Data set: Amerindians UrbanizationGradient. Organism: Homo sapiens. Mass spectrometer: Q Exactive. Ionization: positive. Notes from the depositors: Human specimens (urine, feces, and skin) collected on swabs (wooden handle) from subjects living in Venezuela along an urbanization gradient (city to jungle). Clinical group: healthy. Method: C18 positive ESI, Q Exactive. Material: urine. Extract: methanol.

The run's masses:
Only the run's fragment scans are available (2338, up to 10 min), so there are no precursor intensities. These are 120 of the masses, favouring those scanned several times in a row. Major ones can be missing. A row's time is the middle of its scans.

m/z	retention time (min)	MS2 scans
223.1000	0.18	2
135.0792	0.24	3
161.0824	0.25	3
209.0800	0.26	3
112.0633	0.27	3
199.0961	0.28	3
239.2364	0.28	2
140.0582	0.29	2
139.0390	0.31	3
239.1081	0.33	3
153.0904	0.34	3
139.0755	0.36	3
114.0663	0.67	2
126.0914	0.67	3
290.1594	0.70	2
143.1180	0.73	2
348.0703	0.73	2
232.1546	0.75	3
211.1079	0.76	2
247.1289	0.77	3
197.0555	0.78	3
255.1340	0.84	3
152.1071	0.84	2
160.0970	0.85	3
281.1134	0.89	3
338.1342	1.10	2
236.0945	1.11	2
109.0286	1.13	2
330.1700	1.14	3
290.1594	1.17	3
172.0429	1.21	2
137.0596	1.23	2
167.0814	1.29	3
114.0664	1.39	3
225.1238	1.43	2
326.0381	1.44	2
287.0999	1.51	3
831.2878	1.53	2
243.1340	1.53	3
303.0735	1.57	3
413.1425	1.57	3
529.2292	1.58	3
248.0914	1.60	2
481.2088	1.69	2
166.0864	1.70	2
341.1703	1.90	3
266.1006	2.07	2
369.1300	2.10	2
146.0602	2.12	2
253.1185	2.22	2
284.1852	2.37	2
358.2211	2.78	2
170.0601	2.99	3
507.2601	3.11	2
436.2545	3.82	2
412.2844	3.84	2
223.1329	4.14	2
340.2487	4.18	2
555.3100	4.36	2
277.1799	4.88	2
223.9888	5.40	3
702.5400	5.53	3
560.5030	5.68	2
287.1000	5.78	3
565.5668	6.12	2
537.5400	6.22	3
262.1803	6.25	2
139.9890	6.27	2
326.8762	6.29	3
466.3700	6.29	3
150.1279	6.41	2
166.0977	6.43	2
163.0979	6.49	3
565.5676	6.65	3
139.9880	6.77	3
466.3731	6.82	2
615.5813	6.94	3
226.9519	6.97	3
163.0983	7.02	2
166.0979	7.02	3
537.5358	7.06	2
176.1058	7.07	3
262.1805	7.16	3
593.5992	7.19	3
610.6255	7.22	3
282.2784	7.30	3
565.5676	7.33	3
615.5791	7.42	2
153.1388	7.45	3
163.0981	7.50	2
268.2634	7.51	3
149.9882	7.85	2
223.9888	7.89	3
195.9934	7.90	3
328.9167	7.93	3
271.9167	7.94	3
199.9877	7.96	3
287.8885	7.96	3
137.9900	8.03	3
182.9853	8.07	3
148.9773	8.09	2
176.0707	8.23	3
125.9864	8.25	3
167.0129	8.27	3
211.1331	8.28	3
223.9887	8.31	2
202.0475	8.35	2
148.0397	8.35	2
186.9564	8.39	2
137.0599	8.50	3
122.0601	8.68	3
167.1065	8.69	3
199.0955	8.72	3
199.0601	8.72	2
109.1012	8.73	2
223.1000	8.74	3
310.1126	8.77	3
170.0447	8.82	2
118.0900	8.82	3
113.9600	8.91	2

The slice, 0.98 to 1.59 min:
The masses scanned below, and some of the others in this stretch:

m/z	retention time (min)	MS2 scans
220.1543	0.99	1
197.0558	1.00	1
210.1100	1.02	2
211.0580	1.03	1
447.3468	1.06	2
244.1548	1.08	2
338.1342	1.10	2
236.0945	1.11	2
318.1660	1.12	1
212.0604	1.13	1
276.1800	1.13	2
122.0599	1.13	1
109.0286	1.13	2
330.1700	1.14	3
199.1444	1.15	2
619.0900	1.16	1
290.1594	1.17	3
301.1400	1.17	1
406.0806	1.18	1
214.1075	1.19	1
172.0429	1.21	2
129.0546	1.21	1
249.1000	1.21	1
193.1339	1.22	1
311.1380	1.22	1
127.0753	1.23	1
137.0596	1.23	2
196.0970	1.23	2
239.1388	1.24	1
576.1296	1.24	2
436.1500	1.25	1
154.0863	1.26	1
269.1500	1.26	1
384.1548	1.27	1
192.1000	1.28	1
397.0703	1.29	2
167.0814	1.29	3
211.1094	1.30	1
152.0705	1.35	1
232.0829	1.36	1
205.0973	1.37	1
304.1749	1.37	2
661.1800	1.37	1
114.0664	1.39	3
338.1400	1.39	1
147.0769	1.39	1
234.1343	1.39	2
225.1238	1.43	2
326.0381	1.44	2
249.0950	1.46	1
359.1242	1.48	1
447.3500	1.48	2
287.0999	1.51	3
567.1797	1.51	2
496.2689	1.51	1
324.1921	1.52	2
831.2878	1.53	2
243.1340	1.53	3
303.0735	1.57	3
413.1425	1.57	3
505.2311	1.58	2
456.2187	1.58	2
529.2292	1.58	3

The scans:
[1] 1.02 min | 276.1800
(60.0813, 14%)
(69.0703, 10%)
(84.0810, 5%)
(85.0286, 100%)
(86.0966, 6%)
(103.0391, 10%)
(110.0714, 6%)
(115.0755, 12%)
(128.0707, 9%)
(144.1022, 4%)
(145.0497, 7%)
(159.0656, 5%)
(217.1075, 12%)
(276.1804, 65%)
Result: Fragments are those of a acylcarnitine. Mass fits CAR 6:0;O, C13H25NO5, as [M+H]+.
Annotated peaks: 276.1804 = precursor | 217.1075 = C10H17O5+ (C3H9N lost) | 159.0656 = C7H11O4+ | 145.0497 = C6H9O4+ | 144.1022 = C7H14NO2+ | 128.0707 = C6H10NO2+ | 115.0755 = C6H11O2+ | 103.0391 = C4H7O3+ | 86.0966 = C5H12N+ | 85.0286 = C4H5O2+ | 84.0810 = C5H10N+ | 69.0703 = C5H9+ | 60.0813 = C3H10N+

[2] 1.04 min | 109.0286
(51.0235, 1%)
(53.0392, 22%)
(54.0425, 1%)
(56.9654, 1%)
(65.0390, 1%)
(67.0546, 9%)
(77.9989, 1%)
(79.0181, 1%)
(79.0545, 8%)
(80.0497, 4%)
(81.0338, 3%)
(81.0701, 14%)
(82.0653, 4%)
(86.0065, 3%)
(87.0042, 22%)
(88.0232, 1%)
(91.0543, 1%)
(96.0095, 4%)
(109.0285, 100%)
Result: Ion formula C6H5O2+; adduct and structure open.

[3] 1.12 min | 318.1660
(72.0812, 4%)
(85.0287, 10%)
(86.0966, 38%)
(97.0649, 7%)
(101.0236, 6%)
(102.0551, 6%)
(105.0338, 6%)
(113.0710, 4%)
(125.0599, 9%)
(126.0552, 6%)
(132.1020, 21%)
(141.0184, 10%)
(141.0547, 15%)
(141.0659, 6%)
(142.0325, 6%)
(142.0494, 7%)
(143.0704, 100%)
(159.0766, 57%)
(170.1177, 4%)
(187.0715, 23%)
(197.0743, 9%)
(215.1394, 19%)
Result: C13H24N3O6+; most likely C13H23N3O6 as [M+H]+. No structure assigned.
Annotated peaks: 215.1394 = C10H19N2O3+ | 187.0715 = C7H11N2O4+ | 170.1177 = C9H16NO2+ | 159.0766 = C6H11N2O3+ | 143.0704 = C7H11O3+ | 142.0494 = C6H8NO3+ | 141.0659 = C6H9N2O2+ | 141.0547 = C7H9O3+ | 141.0184 = C6H5O4+ | 132.1020 = C6H14NO2+ | 126.0552 = C6H8NO2+ | 125.0599 = C7H9O2+ | 113.0710 = C5H9N2O+ | 105.0338 = C7H5O+ | 102.0551 = C4H8NO2+ | 101.0236 = C4H5O3+ | 97.0649 = C6H9O+ | 86.0966 = C5H12N+ | 85.0287 = C4H5O2+ | 72.0812 = C4H10N+

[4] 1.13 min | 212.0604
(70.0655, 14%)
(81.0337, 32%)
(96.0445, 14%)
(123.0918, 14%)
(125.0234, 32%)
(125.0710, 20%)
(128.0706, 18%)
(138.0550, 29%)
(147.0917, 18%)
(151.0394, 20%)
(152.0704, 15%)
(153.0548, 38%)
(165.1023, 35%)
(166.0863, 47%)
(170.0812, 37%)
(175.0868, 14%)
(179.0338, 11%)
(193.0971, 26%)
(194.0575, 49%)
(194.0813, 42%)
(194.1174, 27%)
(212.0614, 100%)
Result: By mass alone: 147.0917 C9H11N2+, 123.0918 C7H11N2+, 70.0655 C4H8N+. Commonly read as 70.0655 (proline immonium), though other structures fit. No formula scored well. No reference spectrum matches.

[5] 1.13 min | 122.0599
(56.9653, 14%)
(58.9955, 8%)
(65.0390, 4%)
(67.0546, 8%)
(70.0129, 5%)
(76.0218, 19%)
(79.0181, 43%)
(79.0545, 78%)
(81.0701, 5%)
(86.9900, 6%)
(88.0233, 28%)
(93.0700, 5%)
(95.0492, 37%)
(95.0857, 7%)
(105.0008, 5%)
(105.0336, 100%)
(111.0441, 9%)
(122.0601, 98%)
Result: Ion formula C7H8NO+; adduct and structure open.
Annotated peaks: 122.0601 = precursor | 105.0336 = C7H5O+ (NH3 lost) | 95.0492 = C6H7O+ (HCN lost) | 79.0545 = C6H7+ (HNCO lost) | 79.0181 = C5H3O+ (C2H5N lost) | 67.0546 = C5H7+ (C2HNO lost) | 65.0390 = C5H5+ (C2H3NO lost)

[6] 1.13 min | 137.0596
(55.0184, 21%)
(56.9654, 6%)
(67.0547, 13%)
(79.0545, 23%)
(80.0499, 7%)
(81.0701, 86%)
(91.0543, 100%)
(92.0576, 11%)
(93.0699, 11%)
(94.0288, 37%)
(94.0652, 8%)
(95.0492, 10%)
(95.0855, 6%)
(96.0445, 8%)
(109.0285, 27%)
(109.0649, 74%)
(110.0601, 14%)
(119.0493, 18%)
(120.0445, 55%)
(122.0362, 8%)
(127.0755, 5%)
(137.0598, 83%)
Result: Ion formula C8H9O2+; adduct and structure open.
Annotated peaks: 137.0598 = precursor | 119.0493 = C8H7O+ (H2O lost) | 109.0649 = C7H9O+ (CO lost) | 109.0285 = C6H5O2+ (C2H4 lost) | 95.0492 = C6H7O+ (C2H2O lost) | 93.0699 = C7H9+ (CO2 lost) | 91.0543 = C7H7+ (CH2O2 lost) | 81.0701 = C6H9+ (C2O2 lost) | 79.0545 = C6H7+ (C2H2O2 lost) | 67.0547 = C5H7+ (C3H2O2 lost) | 55.0184 = C3H3O+ (C5H6O lost)

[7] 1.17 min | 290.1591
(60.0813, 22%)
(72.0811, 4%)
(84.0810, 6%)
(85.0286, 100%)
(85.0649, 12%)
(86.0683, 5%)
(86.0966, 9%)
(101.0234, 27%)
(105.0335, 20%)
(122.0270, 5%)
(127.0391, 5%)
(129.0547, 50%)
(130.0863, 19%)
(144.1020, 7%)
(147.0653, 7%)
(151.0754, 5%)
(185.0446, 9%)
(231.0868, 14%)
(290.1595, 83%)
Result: [M+H]+ of CAR 6:1;O2, C13H23NO6 (rule-based lipid annotation).
Annotated peaks: 290.1595 = precursor | 231.0868 = C10H15O6+ (C3H9N lost) | 151.0754 = C9H11O2+ | 147.0653 = C6H11O4+ | 144.1020 = C7H14NO2+ | 130.0863 = C6H12NO2+ | 129.0547 = C6H9O3+ | 127.0391 = C6H7O3+ | 105.0335 = C7H5O+ | 101.0234 = C4H5O3+ | 86.0966 = C5H12N+ | 85.0649 = C5H9O+ | 85.0286 = C4H5O2+ | 84.0810 = C5H10N+ | 72.0811 = C4H10N+ | 60.0813 = C3H10N+

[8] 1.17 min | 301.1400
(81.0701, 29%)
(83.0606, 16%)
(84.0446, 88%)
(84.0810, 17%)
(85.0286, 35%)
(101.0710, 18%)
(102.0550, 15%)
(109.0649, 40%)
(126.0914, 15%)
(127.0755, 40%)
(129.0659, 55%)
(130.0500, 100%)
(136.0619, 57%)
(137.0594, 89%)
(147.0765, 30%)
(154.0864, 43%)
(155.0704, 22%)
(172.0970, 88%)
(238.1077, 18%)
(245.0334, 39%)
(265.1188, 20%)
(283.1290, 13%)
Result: C13H21N2O6+; most likely C13H20N2O6 as [M+H]+. No structure assigned. Likely class: Carboxylic acids and derivatives.
Annotated peaks: 283.1290 = C13H19N2O5+ (H2O lost) | 265.1188 = C13H17N2O4+ (2 H2O lost) | 238.1077 = C12H16NO4+ (CH5NO2 lost) | 172.0970 = C8H14NO3+ | 155.0704 = C8H11O3+ | 154.0864 = C8H12NO2+ | 147.0765 = C5H11N2O3+ | 137.0594 = C8H9O2+ | 130.0500 = C5H8NO3+ | 129.0659 = C5H9N2O2+ | 127.0755 = C7H11O2+ | 126.0914 = C7H12NO+ | 109.0649 = C7H9O+ | 102.0550 = C4H8NO2+ | 101.0710 = C4H9N2O+ | 85.0286 = C4H5O2+ | 84.0810 = C5H10N+ | 84.0446 = C4H6NO+ | 83.0606 = C4H7N2+ | 81.0701 = C6H9+

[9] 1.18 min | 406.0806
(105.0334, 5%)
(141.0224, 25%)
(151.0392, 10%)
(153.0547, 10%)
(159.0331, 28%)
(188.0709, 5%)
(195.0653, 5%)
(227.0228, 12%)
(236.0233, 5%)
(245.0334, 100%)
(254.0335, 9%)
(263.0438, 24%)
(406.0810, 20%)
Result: Likely calcium adduct ion: CaC17H20NO8+.

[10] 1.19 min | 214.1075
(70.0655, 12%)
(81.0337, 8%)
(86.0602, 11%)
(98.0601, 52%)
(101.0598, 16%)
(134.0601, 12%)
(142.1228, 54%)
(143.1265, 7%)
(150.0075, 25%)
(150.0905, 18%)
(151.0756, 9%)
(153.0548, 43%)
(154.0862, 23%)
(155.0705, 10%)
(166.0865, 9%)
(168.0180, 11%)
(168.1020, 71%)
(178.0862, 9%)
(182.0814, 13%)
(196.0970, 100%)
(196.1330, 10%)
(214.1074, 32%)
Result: C10H16NO4+; most likely C10H15NO4 as [M+H]+. No structure assigned.
Annotated peaks: 214.1074 = precursor | 196.0970 = C10H14NO3+ (H2O lost) | 182.0814 = C9H12NO3+ (CH4O lost) | 178.0862 = C10H12NO2+ (2 H2O lost) | 168.1020 = C9H14NO2+ (CH2O2 lost) | 166.0865 = C9H12NO2+ (CH4O2 lost) | 155.0705 = C8H11O3+ (C2H5NO lost) | 154.0862 = C8H12NO2+ (C2H4O2 lost) | 153.0548 = C8H9O3+ (C2H7NO lost) | 151.0756 = C9H11O2+ (CH5NO2 lost) | 142.1228 = C8H16NO+ (C2O3 lost) | 134.0601 = C8H8NO+ | 101.0598 = C5H9O2+ | 98.0601 = C5H8NO+ | 86.0602 = C4H8NO+ | 81.0337 = C5H5O+ | 70.0655 = C4H8N+
Structure candidates for C10H15NO4 [M+H]+, most likely first: kainic acid, C=C(C)C1CNC(C(=O)O)C1CC(=O)O, p=27% | CC1(C)OC(=O)CC2C(C(=O)O)NCC21, p=6% | none of these, p=67%

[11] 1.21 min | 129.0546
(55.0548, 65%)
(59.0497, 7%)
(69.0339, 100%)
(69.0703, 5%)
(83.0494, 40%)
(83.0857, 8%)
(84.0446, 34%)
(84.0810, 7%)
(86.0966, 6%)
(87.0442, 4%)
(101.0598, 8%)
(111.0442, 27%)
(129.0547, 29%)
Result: C6H9O3+; most likely C6H8O3 as [M+H]+. No structure assigned.
Annotated peaks: 129.0547 = precursor | 111.0442 = C6H7O2+ (H2O lost) | 101.0598 = C5H9O2+ (CO lost) | 87.0442 = C4H7O2+ (C2H2O lost) | 83.0494 = C5H7O+ (CH2O2 lost) | 69.0339 = C4H5O+ (C2H4O2 lost) | 59.0497 = C3H7O+ (C3H2O2 lost) | 55.0548 = C4H7+ (C2H2O3 lost)
Structure candidates for C6H8O3 [M+H]+, most likely first: 2-Acetylbutyrolactone, CC(=O)C1CCOC1=O, p=22% | 5-acetyloxolan-2-one, CC(=O)C1CCC(=O)O1, p=6% | 3,3a,4,6a-tetrahydro-2H-furo[2,3-b]furan-5-one, O=C1CC2CCOC2O1, p=6% | none of these, p=66%

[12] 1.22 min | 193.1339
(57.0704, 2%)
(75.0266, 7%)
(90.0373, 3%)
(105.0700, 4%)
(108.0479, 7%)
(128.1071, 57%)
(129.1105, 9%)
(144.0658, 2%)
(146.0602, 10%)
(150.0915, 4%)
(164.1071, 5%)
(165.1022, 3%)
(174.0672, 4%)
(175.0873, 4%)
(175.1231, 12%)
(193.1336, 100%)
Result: C11H17N2O+; most likely C11H16N2O as [M+H]+. No structure assigned.
Annotated peaks: 193.1336 = precursor | 175.1231 = C11H15N2+ (H2O lost) | 165.1022 = C9H13N2O+ (C2H4 lost) | 164.1071 = C10H14NO+ (CH3N lost) | 150.0915 = C9H12NO+ (C2H5N lost) | 128.1071 = C7H14NO+ (C4H3N lost) | 105.0700 = C8H9+ (C3H8N2O lost) | 57.0704 = C4H9+

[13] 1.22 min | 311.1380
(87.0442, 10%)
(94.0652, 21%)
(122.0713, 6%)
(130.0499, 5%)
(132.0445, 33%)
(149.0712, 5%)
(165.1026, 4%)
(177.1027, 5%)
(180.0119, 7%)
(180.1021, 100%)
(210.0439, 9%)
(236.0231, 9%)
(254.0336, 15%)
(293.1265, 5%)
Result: Tentative composition C18H19N2O3+.
Annotated peaks: 180.1021 = C10H14NO2+ | 177.1027 = C10H13N2O+ | 165.1026 = C9H13N2O+ | 149.0712 = C8H9N2O+ | 132.0445 = C8H6NO+ | 130.0499 = C5H8NO3+ | 94.0652 = C6H8N+ | 87.0442 = C4H7O2+

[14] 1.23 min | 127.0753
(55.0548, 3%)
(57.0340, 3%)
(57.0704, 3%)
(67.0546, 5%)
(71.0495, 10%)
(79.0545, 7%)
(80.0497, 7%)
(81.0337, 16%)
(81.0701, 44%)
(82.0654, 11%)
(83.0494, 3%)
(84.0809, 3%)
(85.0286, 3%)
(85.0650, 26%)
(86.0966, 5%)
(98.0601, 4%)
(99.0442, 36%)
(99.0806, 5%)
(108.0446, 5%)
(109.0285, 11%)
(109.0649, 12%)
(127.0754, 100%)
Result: The ion is best explained as C7H11O2+.
Annotated peaks: 127.0754 = precursor | 109.0649 = C7H9O+ (H2O lost) | 99.0806 = C6H11O+ (CO lost) | 99.0442 = C5H7O2+ (C2H4 lost) | 85.0650 = C5H9O+ (C2H2O lost) | 85.0286 = C4H5O2+ (C3H6 lost) | 83.0494 = C5H7O+ (C2H4O lost) | 81.0701 = C6H9+ (CH2O2 lost) | 81.0337 = C5H5O+ (C2H6O lost) | 79.0545 = C6H7+ (CH4O2 lost) | 71.0495 = C4H7O+ (C3H4O lost) | 67.0546 = C5H7+ (C2H4O2 lost) | 57.0704 = C4H9+ (C3H2O2 lost) | 57.0340 = C3H5O+ (C4H6O lost) | 55.0548 = C4H7+ (C3H4O2 lost)

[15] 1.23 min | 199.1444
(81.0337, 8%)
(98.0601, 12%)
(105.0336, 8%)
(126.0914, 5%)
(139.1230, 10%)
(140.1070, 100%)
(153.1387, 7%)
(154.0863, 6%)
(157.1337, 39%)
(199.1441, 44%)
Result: Ion formula C10H19N2O2+; adduct and structure open.
Annotated peaks: 199.1441 = precursor | 157.1337 = C8H17N2O+ (C2H2O lost) | 154.0863 = C8H12NO2+ (C2H7N lost) | 153.1387 = C9H17N2+ (CH2O2 lost) | 140.1070 = C8H14NO+ (C2H5NO lost) | 139.1230 = C8H15N2+ (C2H4O2 lost) | 126.0914 = C7H12NO+ (C3H7NO lost) | 105.0336 = C7H5O+ | 98.0601 = C5H8NO+ | 81.0337 = C5H5O+

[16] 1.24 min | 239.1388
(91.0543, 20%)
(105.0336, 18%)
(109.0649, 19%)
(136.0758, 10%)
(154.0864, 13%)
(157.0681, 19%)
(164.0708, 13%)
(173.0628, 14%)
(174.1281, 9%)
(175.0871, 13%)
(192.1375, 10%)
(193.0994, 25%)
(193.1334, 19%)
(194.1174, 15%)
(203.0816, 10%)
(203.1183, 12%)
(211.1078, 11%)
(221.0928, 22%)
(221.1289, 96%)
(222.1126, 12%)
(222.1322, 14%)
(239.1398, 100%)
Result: C12H19N2O3+; most likely C12H18N2O3 as [M+H]+. No structure assigned.
Annotated peaks: 239.1398 = precursor | 222.1126 = C12H16NO3+ (NH3 lost) | 221.1289 = C12H17N2O2+ (H2O lost) | 211.1078 = C10H15N2O3+ (C2H4 lost) | 203.1183 = C12H15N2O+ (2 H2O lost) | 194.1174 = C11H16NO2+ (CH3NO lost) | 193.1334 = C11H17N2O+ (CH2O2 lost) | 175.0871 = C10H11N2O+ | 164.0708 = C9H10NO2+ (C3H9NO lost) | 154.0864 = C8H12NO2+ (C4H7NO lost) | 136.0758 = C8H10NO+ | 109.0649 = C7H9O+ | 105.0336 = C7H5O+ | 91.0543 = C7H7+

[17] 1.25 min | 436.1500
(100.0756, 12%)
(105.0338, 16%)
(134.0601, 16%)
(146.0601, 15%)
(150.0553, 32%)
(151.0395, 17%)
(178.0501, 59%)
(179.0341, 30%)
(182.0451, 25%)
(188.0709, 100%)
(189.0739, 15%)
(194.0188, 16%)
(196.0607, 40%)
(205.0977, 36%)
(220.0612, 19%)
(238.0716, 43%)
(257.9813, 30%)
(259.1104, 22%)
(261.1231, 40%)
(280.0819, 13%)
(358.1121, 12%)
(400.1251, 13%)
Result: Tentative formulas, best first: C23H22N3O6+ 0.26. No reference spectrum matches.

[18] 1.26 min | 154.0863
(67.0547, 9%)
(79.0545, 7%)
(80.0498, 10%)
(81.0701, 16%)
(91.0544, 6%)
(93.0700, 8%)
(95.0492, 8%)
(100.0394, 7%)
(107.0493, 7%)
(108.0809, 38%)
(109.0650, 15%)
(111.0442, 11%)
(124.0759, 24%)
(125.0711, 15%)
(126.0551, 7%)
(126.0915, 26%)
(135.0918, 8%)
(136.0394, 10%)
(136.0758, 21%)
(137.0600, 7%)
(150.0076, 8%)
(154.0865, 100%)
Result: Ion formula C8H12NO2+; adduct and structure open.
Annotated peaks: 154.0865 = precursor | 137.0600 = C8H9O2+ (NH3 lost) | 136.0758 = C8H10NO+ (H2O lost) | 126.0915 = C7H12NO+ (CO lost) | 126.0551 = C6H8NO2+ (C2H4 lost) | 124.0759 = C7H10NO+ (CH2O lost) | 111.0442 = C6H7O2+ (C2H5N lost) | 109.0650 = C7H9O+ (CH3NO lost) | 108.0809 = C7H10N+ (CH2O2 lost) | 107.0493 = C7H7O+ (CH5NO lost) | 100.0394 = C4H6NO2+ (C4H6 lost) | 95.0492 = C6H7O+ (C2H5NO lost) | 93.0700 = C7H9+ (CH3NO2 lost) | 91.0544 = C7H7+ (CH5NO2 lost) | 81.0701 = C6H9+ (C2H3NO2 lost) | 80.0498 = C5H6N+ (C3H6O2 lost) | 79.0545 = C6H7+ (C2H5NO2 lost) | 67.0547 = C5H7+ (C3H5NO2 lost)

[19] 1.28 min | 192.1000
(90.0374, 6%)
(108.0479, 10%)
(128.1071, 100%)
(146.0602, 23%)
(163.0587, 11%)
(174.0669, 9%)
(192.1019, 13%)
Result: Ion formula C9H15NNaO2+; adduct and structure open. This ion alone may not settle the call.
Annotated peaks: 192.1019 = precursor | 128.1071 = C7H14NO+ (C2HNaO lost)

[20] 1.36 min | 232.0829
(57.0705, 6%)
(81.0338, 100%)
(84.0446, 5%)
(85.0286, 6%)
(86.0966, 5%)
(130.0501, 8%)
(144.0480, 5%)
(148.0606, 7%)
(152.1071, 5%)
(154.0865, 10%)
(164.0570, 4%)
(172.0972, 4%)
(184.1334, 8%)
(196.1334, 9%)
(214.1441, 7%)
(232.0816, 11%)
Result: C10H10N5O2+; most likely C10H9N5O2 as [M+H]+. No structure assigned.
Annotated peaks: 232.0816 = precursor | 164.0570 = C6H6N5O+ (C4H4O lost) | 85.0286 = C4H5O2+ | 84.0446 = C4H6NO+ | 81.0338 = C5H5O+

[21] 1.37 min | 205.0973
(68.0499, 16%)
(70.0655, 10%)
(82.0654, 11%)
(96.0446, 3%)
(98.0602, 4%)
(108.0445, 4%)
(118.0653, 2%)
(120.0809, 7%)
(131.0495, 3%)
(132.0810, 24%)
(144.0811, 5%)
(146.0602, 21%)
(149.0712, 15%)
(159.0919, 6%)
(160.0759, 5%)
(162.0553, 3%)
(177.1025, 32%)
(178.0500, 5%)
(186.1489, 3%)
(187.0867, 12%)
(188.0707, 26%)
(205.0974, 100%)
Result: Ion formula C11H13N2O2+; adduct and structure open.
Annotated peaks: 205.0974 = precursor | 188.0707 = C11H10NO2+ (NH3 lost) | 187.0867 = C11H11N2O+ (H2O lost) | 177.1025 = C10H13N2O+ (CO lost) | 162.0553 = C9H8NO2+ (C2H5N lost) | 160.0759 = C10H10NO+ (CH3NO lost) | 159.0919 = C10H11N2+ (CH2O2 lost) | 149.0712 = C8H9N2O+ (C3H4O lost) | 146.0602 = C9H8NO+ (C2H5NO lost) | 144.0811 = C10H10N+ (CH3NO2 lost) | 132.0810 = C9H10N+ (C2H3NO2 lost) | 131.0495 = C9H7O+ (C2H6N2O lost) | 120.0809 = C8H10N+ (C3H3NO2 lost) | 118.0653 = C8H8N+ (C3H5NO2 lost) | 108.0445 = C6H6NO+ (C5H7NO lost) | 98.0602 = C5H8NO+ | 96.0446 = C5H6NO+ | 82.0654 = C5H8N+ | 70.0655 = C4H8N+ | 68.0499 = C4H6N+

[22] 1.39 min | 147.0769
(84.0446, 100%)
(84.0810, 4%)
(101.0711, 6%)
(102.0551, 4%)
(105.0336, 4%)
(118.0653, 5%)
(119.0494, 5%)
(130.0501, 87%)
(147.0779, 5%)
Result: Level 2: Glutamine | C5H10N2O3 | [M+H]+ | N=C(O)CCC(N)C(=O)O.
Annotated peaks: 147.0779 = precursor | 130.0501 = C5H8NO3+ (NH3 lost) | 102.0551 = C4H8NO2+ (CH3NO lost) | 101.0711 = C4H9N2O+ (CH2O2 lost) | 84.0446 = C4H6NO+ (CH5NO2 lost)

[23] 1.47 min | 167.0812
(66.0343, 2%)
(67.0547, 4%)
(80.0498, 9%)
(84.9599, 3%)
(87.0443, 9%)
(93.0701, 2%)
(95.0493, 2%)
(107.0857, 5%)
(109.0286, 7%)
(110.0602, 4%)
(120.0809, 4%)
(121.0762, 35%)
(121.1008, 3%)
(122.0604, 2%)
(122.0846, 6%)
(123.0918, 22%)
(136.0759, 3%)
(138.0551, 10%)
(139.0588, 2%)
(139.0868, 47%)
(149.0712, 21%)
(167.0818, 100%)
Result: C8H11N2O2+; most likely C8H10N2O2 as [M+H]+. No structure assigned.
Annotated peaks: 167.0818 = precursor | 149.0712 = C8H9N2O+ (H2O lost) | 139.0868 = C7H11N2O+ (CO lost) | 138.0551 = C7H8NO2+ (CH3N lost) | 123.0918 = C7H11N2+ (CO2 lost) | 122.0846 = C7H10N2+• | 122.0604 = C7H8NO+ (CH3NO lost) | 121.0762 = C7H9N2+ (CH2O2 lost) | 110.0602 = C6H8NO+ (C2H3NO lost) | 109.0286 = C6H5O2+ (C2H6N2 lost) | 95.0493 = C6H7O+ (C2H4N2O lost) | 93.0701 = C7H9+ (CH2N2O2 lost) | 87.0443 = C4H7O2+ (C4H4N2 lost) | 80.0498 = C5H6N+ (C3H5NO2 lost) | 67.0547 = C5H7+ | 66.0343 = C4H4N+

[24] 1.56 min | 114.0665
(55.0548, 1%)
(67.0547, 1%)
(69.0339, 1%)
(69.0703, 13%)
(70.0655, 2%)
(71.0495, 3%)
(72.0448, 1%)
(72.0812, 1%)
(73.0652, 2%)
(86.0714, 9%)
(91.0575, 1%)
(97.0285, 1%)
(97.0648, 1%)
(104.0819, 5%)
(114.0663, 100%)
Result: Tentative composition C4H8N3O+. The call may need more than this one scan.

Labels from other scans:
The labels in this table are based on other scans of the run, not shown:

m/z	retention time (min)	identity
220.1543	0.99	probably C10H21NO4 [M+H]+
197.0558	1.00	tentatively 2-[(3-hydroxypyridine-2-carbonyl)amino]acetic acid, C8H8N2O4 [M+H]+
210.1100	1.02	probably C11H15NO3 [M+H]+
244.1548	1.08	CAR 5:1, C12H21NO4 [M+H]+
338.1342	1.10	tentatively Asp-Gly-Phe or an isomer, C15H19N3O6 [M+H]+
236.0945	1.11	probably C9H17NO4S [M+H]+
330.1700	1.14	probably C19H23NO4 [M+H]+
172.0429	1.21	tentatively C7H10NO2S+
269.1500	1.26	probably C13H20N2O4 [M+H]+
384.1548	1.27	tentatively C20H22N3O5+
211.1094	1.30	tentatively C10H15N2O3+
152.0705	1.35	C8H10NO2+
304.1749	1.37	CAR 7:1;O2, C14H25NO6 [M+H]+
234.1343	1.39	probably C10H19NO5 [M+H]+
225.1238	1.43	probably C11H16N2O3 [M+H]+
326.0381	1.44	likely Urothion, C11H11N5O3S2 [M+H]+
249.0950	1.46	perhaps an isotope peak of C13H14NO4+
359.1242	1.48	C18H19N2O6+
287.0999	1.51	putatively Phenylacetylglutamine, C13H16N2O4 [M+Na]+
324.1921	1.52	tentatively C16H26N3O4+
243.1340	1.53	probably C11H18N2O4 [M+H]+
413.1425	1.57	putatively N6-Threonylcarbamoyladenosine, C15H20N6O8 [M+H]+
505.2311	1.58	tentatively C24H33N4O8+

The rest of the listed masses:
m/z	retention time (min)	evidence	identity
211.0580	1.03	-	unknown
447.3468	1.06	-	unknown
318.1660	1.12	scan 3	probably C13H23N3O6 [M+H]+
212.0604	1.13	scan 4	unknown
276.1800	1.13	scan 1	CAR 6:0;O, C13H25NO5 [M+H]+
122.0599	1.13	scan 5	C7H8NO+
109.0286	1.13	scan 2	probably C6H5O2+
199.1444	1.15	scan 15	C10H19N2O2+
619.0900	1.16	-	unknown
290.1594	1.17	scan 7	CAR 6:1;O2, C13H23NO6 [M+H]+
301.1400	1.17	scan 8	probably C13H20N2O6 [M+H]+
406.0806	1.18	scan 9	probably a calcium adduct ion
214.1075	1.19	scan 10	probably C10H15NO4 [M+H]+
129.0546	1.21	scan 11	probably C6H8O3 [M+H]+
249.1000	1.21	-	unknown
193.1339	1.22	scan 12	probably C11H16N2O [M+H]+
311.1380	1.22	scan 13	tentatively C18H19N2O3+
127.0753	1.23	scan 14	C7H11O2+
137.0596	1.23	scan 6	C8H9O2+
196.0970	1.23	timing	probably [M+H-H2O]+ of the molecule that gives 214.1075 (C10H15NO4)
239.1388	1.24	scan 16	probably C12H18N2O3 [M+H]+
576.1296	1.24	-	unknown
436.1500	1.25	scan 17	unknown
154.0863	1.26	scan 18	C8H12NO2+
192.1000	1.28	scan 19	probably C9H15NNaO2+
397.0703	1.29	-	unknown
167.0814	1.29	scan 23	probably C8H10N2O2 [M+H]+
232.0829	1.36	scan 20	probably C10H9N5O2 [M+H]+
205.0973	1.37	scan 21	C11H13N2O2+
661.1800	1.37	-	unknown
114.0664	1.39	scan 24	tentatively C4H8N3O+
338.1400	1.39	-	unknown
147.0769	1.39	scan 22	putatively Glutamine, C5H10N2O3 [M+H]+
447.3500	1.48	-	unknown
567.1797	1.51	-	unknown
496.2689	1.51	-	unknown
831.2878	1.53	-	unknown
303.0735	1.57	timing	probably [M+K]+ of the molecule that gives 287.0999 (putatively Phenylacetylglutamine)
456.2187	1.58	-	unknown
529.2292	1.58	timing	probably [2M+H]+ of the molecule that gives 287.0999 (putatively Phenylacetylglutamine)

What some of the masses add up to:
- At 1.19 min, 2 masses probably come from one molecule, C10H15NO4: 214.1075 [M+H]+ and 196.0970 [M+H-H2O]+.
- At 1.51 min, 3 masses probably come from one molecule, putatively Phenylacetylglutamine (C13H16N2O4): 287.0999 [M+Na]+, 303.0735 [M+K]+ and 529.2292 [2M+H]+.